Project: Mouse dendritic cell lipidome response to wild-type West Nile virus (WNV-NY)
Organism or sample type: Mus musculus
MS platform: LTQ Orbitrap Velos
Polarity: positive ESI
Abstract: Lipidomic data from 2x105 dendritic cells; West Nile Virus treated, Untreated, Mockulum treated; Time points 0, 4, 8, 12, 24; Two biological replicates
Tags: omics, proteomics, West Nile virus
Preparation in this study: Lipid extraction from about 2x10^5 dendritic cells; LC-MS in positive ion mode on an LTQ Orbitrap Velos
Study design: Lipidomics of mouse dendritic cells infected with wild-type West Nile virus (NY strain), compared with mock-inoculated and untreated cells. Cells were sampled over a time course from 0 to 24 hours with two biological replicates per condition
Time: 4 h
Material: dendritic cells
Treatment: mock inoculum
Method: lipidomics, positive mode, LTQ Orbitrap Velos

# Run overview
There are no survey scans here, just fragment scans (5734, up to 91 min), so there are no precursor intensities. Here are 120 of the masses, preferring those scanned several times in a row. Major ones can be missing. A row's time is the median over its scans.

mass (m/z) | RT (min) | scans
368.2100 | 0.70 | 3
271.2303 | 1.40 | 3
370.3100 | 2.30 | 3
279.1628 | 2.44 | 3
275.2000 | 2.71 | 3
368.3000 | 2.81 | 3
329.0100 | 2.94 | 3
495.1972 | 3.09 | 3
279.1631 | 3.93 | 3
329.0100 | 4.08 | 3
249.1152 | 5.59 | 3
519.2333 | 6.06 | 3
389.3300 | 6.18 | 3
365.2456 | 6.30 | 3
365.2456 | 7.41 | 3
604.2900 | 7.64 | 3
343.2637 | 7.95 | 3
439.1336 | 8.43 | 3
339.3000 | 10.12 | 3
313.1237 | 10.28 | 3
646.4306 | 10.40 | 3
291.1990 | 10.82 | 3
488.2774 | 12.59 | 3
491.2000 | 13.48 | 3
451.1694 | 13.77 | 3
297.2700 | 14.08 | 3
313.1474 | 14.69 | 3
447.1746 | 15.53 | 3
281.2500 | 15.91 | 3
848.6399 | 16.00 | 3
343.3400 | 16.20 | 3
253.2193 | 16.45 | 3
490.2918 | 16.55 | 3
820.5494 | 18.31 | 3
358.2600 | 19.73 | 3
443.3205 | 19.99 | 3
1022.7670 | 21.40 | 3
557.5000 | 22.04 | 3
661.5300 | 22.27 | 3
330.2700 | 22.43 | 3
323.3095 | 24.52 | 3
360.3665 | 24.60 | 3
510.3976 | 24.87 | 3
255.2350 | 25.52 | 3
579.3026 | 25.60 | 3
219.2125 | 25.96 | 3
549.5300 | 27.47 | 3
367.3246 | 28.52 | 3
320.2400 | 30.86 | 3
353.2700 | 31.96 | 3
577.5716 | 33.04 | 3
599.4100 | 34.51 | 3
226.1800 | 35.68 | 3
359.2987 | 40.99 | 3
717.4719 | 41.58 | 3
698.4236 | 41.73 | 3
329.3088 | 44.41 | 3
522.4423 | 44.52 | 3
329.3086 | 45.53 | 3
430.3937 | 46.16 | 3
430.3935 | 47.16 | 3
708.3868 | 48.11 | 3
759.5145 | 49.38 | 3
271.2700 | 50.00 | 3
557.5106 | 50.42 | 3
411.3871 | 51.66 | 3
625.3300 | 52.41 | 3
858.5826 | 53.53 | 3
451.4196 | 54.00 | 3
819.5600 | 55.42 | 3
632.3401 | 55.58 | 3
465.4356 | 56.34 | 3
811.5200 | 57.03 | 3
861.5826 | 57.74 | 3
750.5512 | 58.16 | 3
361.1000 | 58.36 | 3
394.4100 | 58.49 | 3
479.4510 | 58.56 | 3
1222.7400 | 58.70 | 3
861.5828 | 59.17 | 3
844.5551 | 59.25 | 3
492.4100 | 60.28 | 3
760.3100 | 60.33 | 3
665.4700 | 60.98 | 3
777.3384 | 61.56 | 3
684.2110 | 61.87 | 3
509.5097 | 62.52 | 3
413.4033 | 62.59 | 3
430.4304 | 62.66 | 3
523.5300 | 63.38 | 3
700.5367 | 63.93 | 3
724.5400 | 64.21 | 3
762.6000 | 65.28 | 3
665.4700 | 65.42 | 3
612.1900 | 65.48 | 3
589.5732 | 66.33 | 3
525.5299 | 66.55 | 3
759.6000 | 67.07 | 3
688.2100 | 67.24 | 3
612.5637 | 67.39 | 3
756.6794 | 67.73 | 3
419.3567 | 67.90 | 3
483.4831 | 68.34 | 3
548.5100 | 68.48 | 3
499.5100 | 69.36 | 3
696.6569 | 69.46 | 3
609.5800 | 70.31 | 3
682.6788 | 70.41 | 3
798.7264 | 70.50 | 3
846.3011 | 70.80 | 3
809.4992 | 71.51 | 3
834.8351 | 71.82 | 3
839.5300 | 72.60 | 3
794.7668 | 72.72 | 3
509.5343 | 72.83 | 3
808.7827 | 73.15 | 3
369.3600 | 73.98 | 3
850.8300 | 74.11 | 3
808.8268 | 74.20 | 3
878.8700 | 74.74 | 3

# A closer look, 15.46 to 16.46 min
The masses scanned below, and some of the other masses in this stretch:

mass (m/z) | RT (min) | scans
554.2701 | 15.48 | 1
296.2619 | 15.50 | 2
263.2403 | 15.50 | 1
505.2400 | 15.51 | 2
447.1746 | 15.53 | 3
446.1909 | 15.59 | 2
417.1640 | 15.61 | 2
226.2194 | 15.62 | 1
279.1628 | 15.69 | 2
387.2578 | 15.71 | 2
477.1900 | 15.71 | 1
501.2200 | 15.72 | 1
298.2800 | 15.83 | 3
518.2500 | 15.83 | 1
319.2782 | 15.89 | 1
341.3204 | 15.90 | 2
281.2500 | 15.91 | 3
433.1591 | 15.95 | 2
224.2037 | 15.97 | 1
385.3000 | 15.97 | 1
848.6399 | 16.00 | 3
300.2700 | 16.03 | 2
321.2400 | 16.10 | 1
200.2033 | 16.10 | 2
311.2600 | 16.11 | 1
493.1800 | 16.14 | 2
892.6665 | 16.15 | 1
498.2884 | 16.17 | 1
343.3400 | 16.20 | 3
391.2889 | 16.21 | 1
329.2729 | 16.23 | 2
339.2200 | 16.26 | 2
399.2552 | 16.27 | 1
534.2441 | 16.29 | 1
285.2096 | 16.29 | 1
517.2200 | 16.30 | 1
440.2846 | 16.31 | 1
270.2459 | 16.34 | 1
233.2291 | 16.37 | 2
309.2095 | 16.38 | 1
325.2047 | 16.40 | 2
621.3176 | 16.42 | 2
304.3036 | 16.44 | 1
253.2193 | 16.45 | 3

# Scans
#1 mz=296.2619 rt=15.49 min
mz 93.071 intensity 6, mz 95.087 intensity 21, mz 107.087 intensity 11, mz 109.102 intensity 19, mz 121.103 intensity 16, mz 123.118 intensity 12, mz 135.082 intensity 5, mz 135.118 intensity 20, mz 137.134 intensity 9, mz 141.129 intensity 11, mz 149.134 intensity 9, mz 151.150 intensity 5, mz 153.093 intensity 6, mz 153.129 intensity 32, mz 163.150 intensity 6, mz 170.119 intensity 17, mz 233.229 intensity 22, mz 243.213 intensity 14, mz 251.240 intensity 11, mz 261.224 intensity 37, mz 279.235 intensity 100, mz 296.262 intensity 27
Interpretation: Composition C18H34NO2+; not identified further. Confidence 0.99.
Fragment ions:
296.262 = C18H34NO2+ precursor
279.235 = C18H31O2+ (NH3 lost)
261.224 = C18H29O+ (H2O + NH3 lost)
251.240 = C17H31O+ (CH3NO lost)
243.213 = C18H27+ (2 H2O + NH3 lost)
233.229 = C17H29+ (CH5NO2 lost)
170.119 = C9H16NO2+
163.150 = C12H19+
153.129 = C10H17O+
153.093 = C9H13O2+
151.150 = C11H19+
149.134 = C11H17+
141.129 = C9H17O+
137.134 = C10H17+
135.118 = C10H15+
135.082 = C9H11O+
123.118 = C9H15+
121.103 = C9H13+
109.102 = C8H13+
107.087 = C8H11+
95.087 = C7H11+
93.071 = C7H9+

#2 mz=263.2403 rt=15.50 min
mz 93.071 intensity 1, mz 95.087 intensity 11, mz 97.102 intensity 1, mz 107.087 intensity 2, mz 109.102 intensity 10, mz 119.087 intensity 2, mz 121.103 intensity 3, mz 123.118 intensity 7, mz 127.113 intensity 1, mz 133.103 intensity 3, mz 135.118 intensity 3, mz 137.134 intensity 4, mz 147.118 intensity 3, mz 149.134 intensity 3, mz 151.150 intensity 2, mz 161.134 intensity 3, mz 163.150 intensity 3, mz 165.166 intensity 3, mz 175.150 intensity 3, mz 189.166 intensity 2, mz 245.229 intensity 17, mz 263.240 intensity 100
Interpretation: Composition C18H31O+; not identified further. Confidence 1.00. Likely class: Fatty Acyls.
Fragment ions:
263.240 = C18H31O+ precursor
245.229 = C18H29+ (H2O lost)
189.166 = C14H21+ (C4H10O lost)
175.150 = C13H19+ (C5H12O lost)
165.166 = C12H21+ (C6H10O lost)
163.150 = C12H19+
161.134 = C12H17+
151.150 = C11H19+
149.134 = C11H17+
147.118 = C11H15+
137.134 = C10H17+
135.118 = C10H15+
133.103 = C10H13+
127.113 = C8H15O+
123.118 = C9H15+
121.103 = C9H13+
119.087 = C9H11+
109.102 = C8H13+
107.087 = C8H11+
97.102 = C7H13+
95.087 = C7H11+
93.071 = C7H9+

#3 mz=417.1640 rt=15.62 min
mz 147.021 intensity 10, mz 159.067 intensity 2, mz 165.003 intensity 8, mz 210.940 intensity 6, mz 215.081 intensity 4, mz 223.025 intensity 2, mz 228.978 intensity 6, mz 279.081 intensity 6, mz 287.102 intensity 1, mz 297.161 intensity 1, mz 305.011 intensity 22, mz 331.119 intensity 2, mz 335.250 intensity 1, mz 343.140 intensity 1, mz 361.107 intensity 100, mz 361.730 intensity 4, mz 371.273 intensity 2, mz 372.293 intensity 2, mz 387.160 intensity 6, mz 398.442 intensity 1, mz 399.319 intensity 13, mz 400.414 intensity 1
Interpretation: Composition C19H31O6P2+; not identified further. A better scan would help confirm this. Much of the strong signal is not assigned to this ion.

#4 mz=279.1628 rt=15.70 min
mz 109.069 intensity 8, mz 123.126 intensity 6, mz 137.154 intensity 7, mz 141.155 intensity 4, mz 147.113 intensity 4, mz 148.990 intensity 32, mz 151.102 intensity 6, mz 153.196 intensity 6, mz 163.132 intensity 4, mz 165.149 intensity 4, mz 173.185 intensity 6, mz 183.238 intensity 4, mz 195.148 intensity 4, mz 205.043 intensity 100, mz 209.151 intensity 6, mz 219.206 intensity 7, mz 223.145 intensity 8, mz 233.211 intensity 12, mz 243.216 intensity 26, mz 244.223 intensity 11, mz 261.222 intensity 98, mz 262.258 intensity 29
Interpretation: Ion formula probably C16H23O4+. A better scan would help confirm this. Much of the strong signal is not assigned to this ion.

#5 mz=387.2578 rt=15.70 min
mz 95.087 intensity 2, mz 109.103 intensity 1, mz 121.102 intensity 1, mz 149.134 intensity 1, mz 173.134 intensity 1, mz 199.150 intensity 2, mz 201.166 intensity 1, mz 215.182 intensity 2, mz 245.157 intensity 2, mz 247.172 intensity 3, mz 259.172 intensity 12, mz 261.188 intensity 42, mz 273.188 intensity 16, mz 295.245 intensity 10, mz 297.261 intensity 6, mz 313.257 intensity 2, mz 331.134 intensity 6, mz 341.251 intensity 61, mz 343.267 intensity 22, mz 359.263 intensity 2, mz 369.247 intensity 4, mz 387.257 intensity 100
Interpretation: Composition C24H35O4+; not identified further. Confidence 0.97.
Fragment ions:
387.257 = C24H35O4+ precursor
369.247 = C24H33O3+ (H2O lost)
343.267 = C23H35O2+ (CO2 lost)
341.251 = C23H33O2+ (CH2O2 lost)
297.261 = C22H33+ (C2H2O4 lost)
295.245 = C22H31+ (C2H4O4 lost)
273.188 = C18H25O2+
261.188 = C17H25O2+
259.172 = C17H23O2+
247.172 = C16H23O2+

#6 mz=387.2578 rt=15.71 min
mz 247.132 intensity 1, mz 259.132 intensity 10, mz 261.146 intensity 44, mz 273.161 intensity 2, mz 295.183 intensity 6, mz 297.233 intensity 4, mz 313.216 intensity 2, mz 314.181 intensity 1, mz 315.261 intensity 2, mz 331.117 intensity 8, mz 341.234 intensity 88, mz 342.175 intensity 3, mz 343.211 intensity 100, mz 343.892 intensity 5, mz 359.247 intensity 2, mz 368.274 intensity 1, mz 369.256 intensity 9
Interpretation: Composition C24H35O4+; not identified further. A better scan would help confirm this. Much of the strong signal is not assigned to this ion.

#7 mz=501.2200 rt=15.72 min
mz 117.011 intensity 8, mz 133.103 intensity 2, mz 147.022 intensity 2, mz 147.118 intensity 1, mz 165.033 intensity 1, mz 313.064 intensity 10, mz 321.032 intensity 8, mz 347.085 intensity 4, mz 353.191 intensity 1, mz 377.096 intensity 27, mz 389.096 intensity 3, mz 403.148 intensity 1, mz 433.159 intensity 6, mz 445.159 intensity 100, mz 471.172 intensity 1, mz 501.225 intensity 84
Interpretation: Candidate ion formulas, none certain: C24H39O7P2+, score 0.16. Mass differences fit C4H8 to 445.159.

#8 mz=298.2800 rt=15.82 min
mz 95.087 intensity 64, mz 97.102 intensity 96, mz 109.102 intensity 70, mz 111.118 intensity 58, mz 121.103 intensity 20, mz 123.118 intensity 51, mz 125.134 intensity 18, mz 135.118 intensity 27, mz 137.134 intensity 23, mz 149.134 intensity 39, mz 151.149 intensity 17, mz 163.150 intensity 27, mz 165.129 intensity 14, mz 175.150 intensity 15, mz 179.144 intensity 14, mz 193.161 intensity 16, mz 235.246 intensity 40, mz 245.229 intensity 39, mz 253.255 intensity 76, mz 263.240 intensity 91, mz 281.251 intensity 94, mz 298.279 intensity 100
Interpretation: Small ions: 97.102 C7H13+, 95.087 C7H11+.

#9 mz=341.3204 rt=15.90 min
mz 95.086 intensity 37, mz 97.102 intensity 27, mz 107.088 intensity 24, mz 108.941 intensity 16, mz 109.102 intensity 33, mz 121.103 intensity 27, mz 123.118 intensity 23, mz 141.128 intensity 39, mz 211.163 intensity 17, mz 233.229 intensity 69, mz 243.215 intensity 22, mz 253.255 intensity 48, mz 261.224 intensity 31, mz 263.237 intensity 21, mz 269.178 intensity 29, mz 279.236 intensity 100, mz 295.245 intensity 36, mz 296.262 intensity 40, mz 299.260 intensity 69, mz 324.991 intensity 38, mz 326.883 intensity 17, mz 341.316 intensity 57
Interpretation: Ion formula probably C20H41N2O2+. A better scan would help confirm this.

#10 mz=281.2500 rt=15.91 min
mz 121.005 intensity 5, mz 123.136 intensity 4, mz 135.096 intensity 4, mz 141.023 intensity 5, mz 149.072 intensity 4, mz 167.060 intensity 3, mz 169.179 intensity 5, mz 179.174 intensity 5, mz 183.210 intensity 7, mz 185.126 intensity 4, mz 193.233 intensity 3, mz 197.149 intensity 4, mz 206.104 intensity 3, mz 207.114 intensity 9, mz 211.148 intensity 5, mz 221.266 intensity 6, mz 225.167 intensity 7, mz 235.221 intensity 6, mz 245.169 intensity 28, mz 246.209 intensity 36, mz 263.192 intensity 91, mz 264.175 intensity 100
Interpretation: Composition C18H33O2+; not identified further. A better scan would help confirm this. Much of the strong signal is not assigned to this ion.

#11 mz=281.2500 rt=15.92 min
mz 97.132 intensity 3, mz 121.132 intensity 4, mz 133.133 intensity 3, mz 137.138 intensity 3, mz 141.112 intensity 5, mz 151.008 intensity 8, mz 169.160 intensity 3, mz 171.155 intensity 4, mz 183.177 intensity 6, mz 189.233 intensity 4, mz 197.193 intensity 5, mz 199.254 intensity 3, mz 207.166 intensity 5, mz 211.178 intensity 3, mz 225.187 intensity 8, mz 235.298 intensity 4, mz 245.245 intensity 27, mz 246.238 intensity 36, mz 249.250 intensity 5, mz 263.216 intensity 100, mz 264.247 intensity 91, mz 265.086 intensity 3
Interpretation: Ion formula probably C18H33O2+.

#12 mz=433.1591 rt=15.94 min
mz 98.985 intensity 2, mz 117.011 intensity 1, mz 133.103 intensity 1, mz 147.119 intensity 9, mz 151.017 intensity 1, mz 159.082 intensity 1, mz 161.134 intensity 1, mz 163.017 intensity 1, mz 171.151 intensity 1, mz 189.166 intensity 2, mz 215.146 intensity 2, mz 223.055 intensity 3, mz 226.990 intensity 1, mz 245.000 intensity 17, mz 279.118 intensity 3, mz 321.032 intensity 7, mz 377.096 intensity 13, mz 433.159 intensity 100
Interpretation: Mass differences fit C4H8 to 377.096. Small ions: 161.134 C12H17+, 147.119 C11H15+.

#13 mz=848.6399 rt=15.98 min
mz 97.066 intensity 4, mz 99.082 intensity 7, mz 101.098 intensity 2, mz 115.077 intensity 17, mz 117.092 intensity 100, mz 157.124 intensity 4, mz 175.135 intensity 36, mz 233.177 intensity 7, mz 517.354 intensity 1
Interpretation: [M+NH4]+ of C42H86O15, probably CC(O)COC(C)COC(C)COC(C)COC(C)COC(C)COC(C)COC(C)COC(C)COC(C)COC(C)COC(C)COC(C)COC(C)CO. Confidence 0.78. Likely class: Organooxygen compounds.
Fragment ions:
233.177 = C12H25O4+
175.135 = C9H19O3+
157.124 = C9H17O2+
117.092 = C6H13O2+
115.077 = C6H11O2+
99.082 = C6H11O+
Possible structures for C42H86O15 [M+NH4]+ (probability):
CC(O)COC(C)COC(C)COC(C)COC(C)COC(C)COC(C)COC(C)COC(C)COC(C)COC(C)COC(C)COC(C)COC(C)CO 0.78
none of these 0.22

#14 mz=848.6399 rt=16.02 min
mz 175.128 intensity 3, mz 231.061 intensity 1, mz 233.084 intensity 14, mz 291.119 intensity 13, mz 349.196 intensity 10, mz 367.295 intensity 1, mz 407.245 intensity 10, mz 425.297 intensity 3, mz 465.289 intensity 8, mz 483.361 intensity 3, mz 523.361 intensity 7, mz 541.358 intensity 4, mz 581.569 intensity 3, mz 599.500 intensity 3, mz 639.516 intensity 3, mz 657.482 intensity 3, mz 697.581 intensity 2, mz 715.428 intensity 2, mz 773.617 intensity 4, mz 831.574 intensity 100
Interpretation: Composition C42H90NO15+; not identified further. A better scan would help confirm this. Much of the strong signal is not assigned to this ion.

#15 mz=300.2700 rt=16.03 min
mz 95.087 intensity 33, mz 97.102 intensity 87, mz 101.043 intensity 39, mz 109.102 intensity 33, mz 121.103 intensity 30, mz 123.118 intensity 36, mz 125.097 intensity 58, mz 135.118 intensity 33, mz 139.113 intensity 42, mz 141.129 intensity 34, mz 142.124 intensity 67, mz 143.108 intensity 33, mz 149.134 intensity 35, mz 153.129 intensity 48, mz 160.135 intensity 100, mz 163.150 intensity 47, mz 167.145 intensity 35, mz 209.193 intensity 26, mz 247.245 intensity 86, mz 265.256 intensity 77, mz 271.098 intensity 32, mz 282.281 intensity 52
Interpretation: Small ions: 163.150 C12H19+, 149.134 C11H17+, 135.118 C10H15+, 123.118 C9H15+, 121.103 C9H13+, 109.102 C8H13+, 97.102 C7H13+, 95.087 C7H11+.

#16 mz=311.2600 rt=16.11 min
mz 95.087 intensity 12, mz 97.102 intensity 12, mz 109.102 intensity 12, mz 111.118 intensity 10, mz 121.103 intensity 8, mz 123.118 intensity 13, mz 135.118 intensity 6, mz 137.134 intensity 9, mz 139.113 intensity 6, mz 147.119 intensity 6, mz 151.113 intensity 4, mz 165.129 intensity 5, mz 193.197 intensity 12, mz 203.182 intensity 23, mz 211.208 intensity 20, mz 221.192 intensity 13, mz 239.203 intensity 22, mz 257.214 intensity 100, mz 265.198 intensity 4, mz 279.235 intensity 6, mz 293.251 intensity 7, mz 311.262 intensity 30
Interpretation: Ion formula probably C19H35O3+. Confidence 0.63.
Fragment ions:
311.262 = C19H35O3+ precursor
293.251 = C19H33O2+ (H2O lost)
279.235 = C18H31O2+ (CH4O lost)
257.214 = C15H29O3+ (C4H6 lost)
239.203 = C15H27O2+ (C4H8O lost)
221.192 = C15H25O+ (C4H10O2 lost)
211.208 = C14H27O+
193.197 = C14H25+
165.129 = C11H17O+
147.119 = C11H15+
139.113 = C9H15O+
137.134 = C10H17+
135.118 = C10H15+
123.118 = C9H15+
121.103 = C9H13+
111.118 = C8H15+
109.102 = C8H13+
97.102 = C7H13+
95.087 = C7H11+

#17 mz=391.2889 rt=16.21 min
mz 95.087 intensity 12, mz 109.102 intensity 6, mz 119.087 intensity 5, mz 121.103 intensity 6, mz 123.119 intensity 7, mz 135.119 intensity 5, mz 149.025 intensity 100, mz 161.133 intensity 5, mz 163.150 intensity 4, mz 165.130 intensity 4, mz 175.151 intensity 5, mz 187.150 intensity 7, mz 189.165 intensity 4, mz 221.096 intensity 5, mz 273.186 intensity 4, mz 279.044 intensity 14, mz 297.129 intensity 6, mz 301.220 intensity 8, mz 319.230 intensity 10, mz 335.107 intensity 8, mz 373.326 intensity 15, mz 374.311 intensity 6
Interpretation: Ion formula probably C24H39O4+. Confidence 0.68. Likely class: Benzene and substituted derivatives.
Fragment ions:
319.230 = C20H31O3+ (C4H8O lost)
301.220 = C20H29O2+ (C4H10O2 lost)
189.165 = C14H21+
187.150 = C14H19+
165.130 = C11H17O+
163.150 = C12H19+
161.133 = C12H17+
149.025 = C8H5O3+
135.119 = C10H15+
123.119 = C9H15+
121.103 = C9H13+
119.087 = C9H11+
109.102 = C8H13+
95.087 = C7H11+

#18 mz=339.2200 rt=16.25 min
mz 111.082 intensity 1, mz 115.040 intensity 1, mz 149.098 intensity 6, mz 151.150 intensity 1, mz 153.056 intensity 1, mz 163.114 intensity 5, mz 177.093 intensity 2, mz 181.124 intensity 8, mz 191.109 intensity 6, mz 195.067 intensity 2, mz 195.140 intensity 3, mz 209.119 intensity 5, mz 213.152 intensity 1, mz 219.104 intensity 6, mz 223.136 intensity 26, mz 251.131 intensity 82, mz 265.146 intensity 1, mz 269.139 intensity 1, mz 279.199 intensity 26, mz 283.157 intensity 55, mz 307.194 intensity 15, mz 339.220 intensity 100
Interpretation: Ion C19H31O5+, likely [M+H]+ of C19H30O5; structure open. Confidence 0.84.
Fragment ions:
339.220 = C19H31O5+ precursor
307.194 = C18H27O4+ (CH4O lost)
283.157 = C15H23O5+ (C4H8 lost)
279.199 = C17H27O3+ (C2H4O2 lost)
251.131 = C14H19O4+ (C5H12O lost)
223.136 = C13H19O3+
209.119 = C12H17O3+
191.109 = C12H15O2+
181.124 = C11H17O2+
163.114 = C11H15O+
149.098 = C10H13O+

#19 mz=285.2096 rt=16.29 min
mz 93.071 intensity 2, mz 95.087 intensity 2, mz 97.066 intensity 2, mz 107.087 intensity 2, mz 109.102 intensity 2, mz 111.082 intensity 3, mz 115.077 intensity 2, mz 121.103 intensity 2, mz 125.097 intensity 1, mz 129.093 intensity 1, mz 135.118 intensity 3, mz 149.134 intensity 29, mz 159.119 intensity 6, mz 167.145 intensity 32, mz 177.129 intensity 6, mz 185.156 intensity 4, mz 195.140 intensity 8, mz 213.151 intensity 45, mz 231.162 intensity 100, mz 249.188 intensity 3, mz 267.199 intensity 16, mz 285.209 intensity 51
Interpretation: Ion C16H29O4+, likely [M+H]+ of C16H28O4; structure open. Confidence 0.75.
Fragment ions:
285.209 = C16H29O4+ precursor
267.199 = C16H27O3+ (H2O lost)
231.162 = C12H23O4+ (C4H6 lost)
213.151 = C12H21O3+ (C4H8O lost)
195.140 = C12H19O2+ (C4H10O2 lost)
185.156 = C11H21O2+
167.145 = C11H19O+
149.134 = C11H17+
Possible structures for C16H28O4 [M+H]+ (probability):
1,6-dioxacyclooctadecane-7,18-dione, O=C1CCCCCCCCCCC(=O)OCCCCO1 0.17
3-methyl-1,5-dioxacycloheptadecane-6,17-dione, CC1COC(=O)CCCCCCCCCCC(=O)OC1 0.16
none of these 0.67

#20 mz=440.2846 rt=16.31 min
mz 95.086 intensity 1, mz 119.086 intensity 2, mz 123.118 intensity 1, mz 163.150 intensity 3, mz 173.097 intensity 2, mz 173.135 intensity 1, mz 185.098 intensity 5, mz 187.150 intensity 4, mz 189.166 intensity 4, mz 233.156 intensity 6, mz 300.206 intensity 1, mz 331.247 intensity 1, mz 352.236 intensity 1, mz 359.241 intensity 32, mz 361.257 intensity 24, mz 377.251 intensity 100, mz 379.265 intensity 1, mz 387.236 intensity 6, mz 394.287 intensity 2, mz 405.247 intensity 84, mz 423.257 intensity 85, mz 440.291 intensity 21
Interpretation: Candidate ion formulas, none certain: C27H38NO4+, score 0.69. If C27H38NO4+: assigned ions: 423.257 C27H35O4+, 405.247 C27H33O3+, 387.236 C27H31O2+, 377.251 C26H33O2+, 361.257 C26H33O+, 359.241 C26H31O+, 233.156 C15H21O2+, 185.098 C13H13O+. Mass differences fit NH3 to 423.257, H2O + NH3 to 405.247.

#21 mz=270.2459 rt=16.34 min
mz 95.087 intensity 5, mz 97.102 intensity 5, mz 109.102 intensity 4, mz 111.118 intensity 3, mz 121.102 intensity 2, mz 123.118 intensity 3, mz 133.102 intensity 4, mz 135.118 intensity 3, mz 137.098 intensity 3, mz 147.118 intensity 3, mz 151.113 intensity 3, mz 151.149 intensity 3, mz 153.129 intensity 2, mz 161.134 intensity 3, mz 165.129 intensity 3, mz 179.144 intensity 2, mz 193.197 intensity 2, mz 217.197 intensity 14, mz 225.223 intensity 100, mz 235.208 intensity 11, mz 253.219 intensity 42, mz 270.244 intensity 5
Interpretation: Composition C16H32NO2+; not identified further. Confidence 0.99.
Fragment ions:
270.244 = C16H32NO2+ precursor
253.219 = C16H29O2+ (NH3 lost)
235.208 = C16H27O+ (H2O + NH3 lost)
225.223 = C15H29O+ (CH3NO lost)
217.197 = C16H25+ (2 H2O + NH3 lost)
133.102 = C10H13+
97.102 = C7H13+
95.087 = C7H11+

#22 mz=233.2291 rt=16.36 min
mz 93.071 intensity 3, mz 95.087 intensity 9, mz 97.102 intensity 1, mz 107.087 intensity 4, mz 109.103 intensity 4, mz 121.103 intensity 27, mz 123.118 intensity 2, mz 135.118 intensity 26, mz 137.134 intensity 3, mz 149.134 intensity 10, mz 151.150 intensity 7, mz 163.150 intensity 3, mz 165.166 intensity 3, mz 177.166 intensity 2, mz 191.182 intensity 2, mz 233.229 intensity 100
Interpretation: Composition C17H29+; not identified further. Confidence 1.00.
Fragment ions:
233.229 = C17H29+ precursor
191.182 = C14H23+ (C3H6 lost)
177.166 = C13H21+ (C4H8 lost)
165.166 = C12H21+ (C5H8 lost)
163.150 = C12H19+ (C5H10 lost)
151.150 = C11H19+ (C6H10 lost)
149.134 = C11H17+ (C6H12 lost)
137.134 = C10H17+ (C7H12 lost)
135.118 = C10H15+ (C7H14 lost)
123.118 = C9H15+
121.103 = C9H13+
109.103 = C8H13+
107.087 = C8H11+
95.087 = C7H11+
93.071 = C7H9+
Possible structures for C17H30O [M+H-H2O]+ (probability):
heptadeca-7,9,12-trien-6-ol, CCCCC=CCC=CC=CC(O)CCCCC 0.13
C=CCCCCCC(O)C=CC=CCCCCC (in silico) 0.04
none of these 0.83

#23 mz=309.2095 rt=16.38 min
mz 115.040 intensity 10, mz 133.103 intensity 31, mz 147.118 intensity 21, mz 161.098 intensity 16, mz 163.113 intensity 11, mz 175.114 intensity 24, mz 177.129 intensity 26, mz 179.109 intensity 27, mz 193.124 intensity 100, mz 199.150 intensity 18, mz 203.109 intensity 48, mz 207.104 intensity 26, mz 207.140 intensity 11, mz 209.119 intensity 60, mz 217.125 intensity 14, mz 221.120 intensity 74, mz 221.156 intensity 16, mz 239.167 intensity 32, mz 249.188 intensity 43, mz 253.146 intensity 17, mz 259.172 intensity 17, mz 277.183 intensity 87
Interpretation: Ion C18H29O4+, likely [M+H]+ of C18H28O4; structure open. Confidence 0.71.
Fragment ions:
277.183 = C17H25O3+ (CH4O lost)
259.172 = C17H23O2+
253.146 = C14H21O4+ (C4H8 lost)
249.188 = C16H25O2+ (C2H4O2 lost)
239.167 = C14H23O3+ (C4H6O lost)
221.156 = C14H21O2+ (C4H8O2 lost)
221.120 = C13H17O3+ (C5H12O lost)
209.119 = C12H17O3+
207.140 = C13H19O2+
207.104 = C12H15O3+
199.150 = C15H19+
193.124 = C12H17O2+
179.109 = C11H15O2+
177.129 = C12H17O+
175.114 = C12H15O+
163.113 = C11H15O+
161.098 = C11H13O+
147.118 = C11H15+
133.103 = C10H13+
115.040 = C5H7O3+

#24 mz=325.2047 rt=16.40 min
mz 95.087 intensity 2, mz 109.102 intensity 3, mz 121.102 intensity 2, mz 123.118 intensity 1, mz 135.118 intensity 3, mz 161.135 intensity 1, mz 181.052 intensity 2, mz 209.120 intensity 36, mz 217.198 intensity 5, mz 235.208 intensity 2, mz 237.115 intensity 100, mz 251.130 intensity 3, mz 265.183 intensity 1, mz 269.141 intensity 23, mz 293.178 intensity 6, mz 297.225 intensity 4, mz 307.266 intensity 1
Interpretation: Candidate ion formulas, none certain: C18H29O5+, score 0.54. If C18H29O5+: assigned ions: 293.178 C17H25O4+, 269.141 C14H21O5+, 237.115 C13H17O4+, 217.198 C16H25+, 209.120 C12H17O3+. Mass differences fit C4H8 to 269.141.

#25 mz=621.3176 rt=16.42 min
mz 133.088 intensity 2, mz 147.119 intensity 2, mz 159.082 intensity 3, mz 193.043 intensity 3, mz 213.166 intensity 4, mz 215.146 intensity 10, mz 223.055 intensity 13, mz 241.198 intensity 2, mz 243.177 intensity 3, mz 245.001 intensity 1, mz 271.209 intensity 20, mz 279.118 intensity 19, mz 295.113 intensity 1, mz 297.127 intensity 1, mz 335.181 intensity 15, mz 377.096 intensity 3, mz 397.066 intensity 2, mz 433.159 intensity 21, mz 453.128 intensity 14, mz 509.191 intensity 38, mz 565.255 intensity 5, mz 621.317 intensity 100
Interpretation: Ion C33H51O7P2+, likely [M+H]+ of C33H50O7P2; structure open. Confidence 0.96. Likely class: Benzene and substituted derivatives.
Fragment ions:
621.317 = C33H51O7P2+ precursor
565.255 = C29H43O7P2+ (C4H8 lost)
509.191 = C25H35O7P2+
453.128 = C21H27O7P2+
433.159 = C19H31O7P2+
397.066 = C17H19O7P2+
377.096 = C15H23O7P2+
279.118 = C15H20O3P+
271.209 = C19H27O+
243.177 = C17H23O+
241.198 = C18H25+
223.055 = C11H12O3P+
215.146 = C15H19O+
213.166 = C16H21+
159.082 = C11H11O+
147.119 = C11H15+

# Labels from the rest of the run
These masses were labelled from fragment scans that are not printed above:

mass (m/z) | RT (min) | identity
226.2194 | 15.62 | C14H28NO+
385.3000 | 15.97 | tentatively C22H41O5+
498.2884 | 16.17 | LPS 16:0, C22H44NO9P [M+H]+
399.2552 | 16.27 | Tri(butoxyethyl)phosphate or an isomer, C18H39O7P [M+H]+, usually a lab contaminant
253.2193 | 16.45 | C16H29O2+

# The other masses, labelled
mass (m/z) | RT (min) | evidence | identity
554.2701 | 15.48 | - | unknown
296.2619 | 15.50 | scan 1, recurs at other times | C18H34NO2+ (perhaps background, or a peak's tail)
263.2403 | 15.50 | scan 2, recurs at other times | C18H31O+ (perhaps background, or a peak's tail)
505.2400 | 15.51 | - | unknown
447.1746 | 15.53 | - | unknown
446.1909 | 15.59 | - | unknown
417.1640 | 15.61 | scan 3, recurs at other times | probably C19H31O6P2+ (the spectrum may be mixed) (perhaps background, or a peak's tail)
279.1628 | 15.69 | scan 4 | tentatively C16H23O4+ (the spectrum may be mixed)
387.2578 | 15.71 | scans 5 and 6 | C24H35O4+
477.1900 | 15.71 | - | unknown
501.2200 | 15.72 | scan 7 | unknown
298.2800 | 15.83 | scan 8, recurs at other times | unknown (perhaps background, or a peak's tail)
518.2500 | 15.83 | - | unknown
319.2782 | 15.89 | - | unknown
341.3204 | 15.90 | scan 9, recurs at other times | tentatively C20H41N2O2+ (perhaps background, or a peak's tail)
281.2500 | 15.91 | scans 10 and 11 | probably C18H33O2+ (the spectrum may be mixed)
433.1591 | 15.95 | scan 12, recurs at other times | unknown (perhaps background, or a peak's tail)
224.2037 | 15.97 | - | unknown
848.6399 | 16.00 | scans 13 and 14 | likely CC(O)COC(C)COC(C)COC(C)COC(C)COC(C)COC(C)COC(C)COC(C)COC(C)COC(C)COC(C)COC(C)COC(C)CO, C42H86O15 [M+NH4]+, usually a lab contaminant
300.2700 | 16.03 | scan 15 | unknown
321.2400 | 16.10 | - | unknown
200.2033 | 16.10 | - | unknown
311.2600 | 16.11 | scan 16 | tentatively C19H35O3+
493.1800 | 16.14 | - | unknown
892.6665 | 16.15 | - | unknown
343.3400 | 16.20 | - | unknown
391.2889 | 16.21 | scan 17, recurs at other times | tentatively C24H39O4+ (perhaps background, or a peak's tail)
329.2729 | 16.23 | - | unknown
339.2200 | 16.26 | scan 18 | probably C19H30O5 [M+H]+
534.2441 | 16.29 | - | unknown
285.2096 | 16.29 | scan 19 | probably C16H28O4 [M+H]+
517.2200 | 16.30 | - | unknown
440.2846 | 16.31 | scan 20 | unknown
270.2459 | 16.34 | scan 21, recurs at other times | C16H32NO2+ (perhaps background, or a peak's tail)
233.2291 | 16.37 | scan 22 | C17H29+
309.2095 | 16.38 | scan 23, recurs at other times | probably C18H28O4 [M+H]+ (perhaps background, or a peak's tail)
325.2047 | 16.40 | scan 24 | unknown
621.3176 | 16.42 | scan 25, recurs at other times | probably C33H50O7P2 [M+H]+ (perhaps background, or a peak's tail)
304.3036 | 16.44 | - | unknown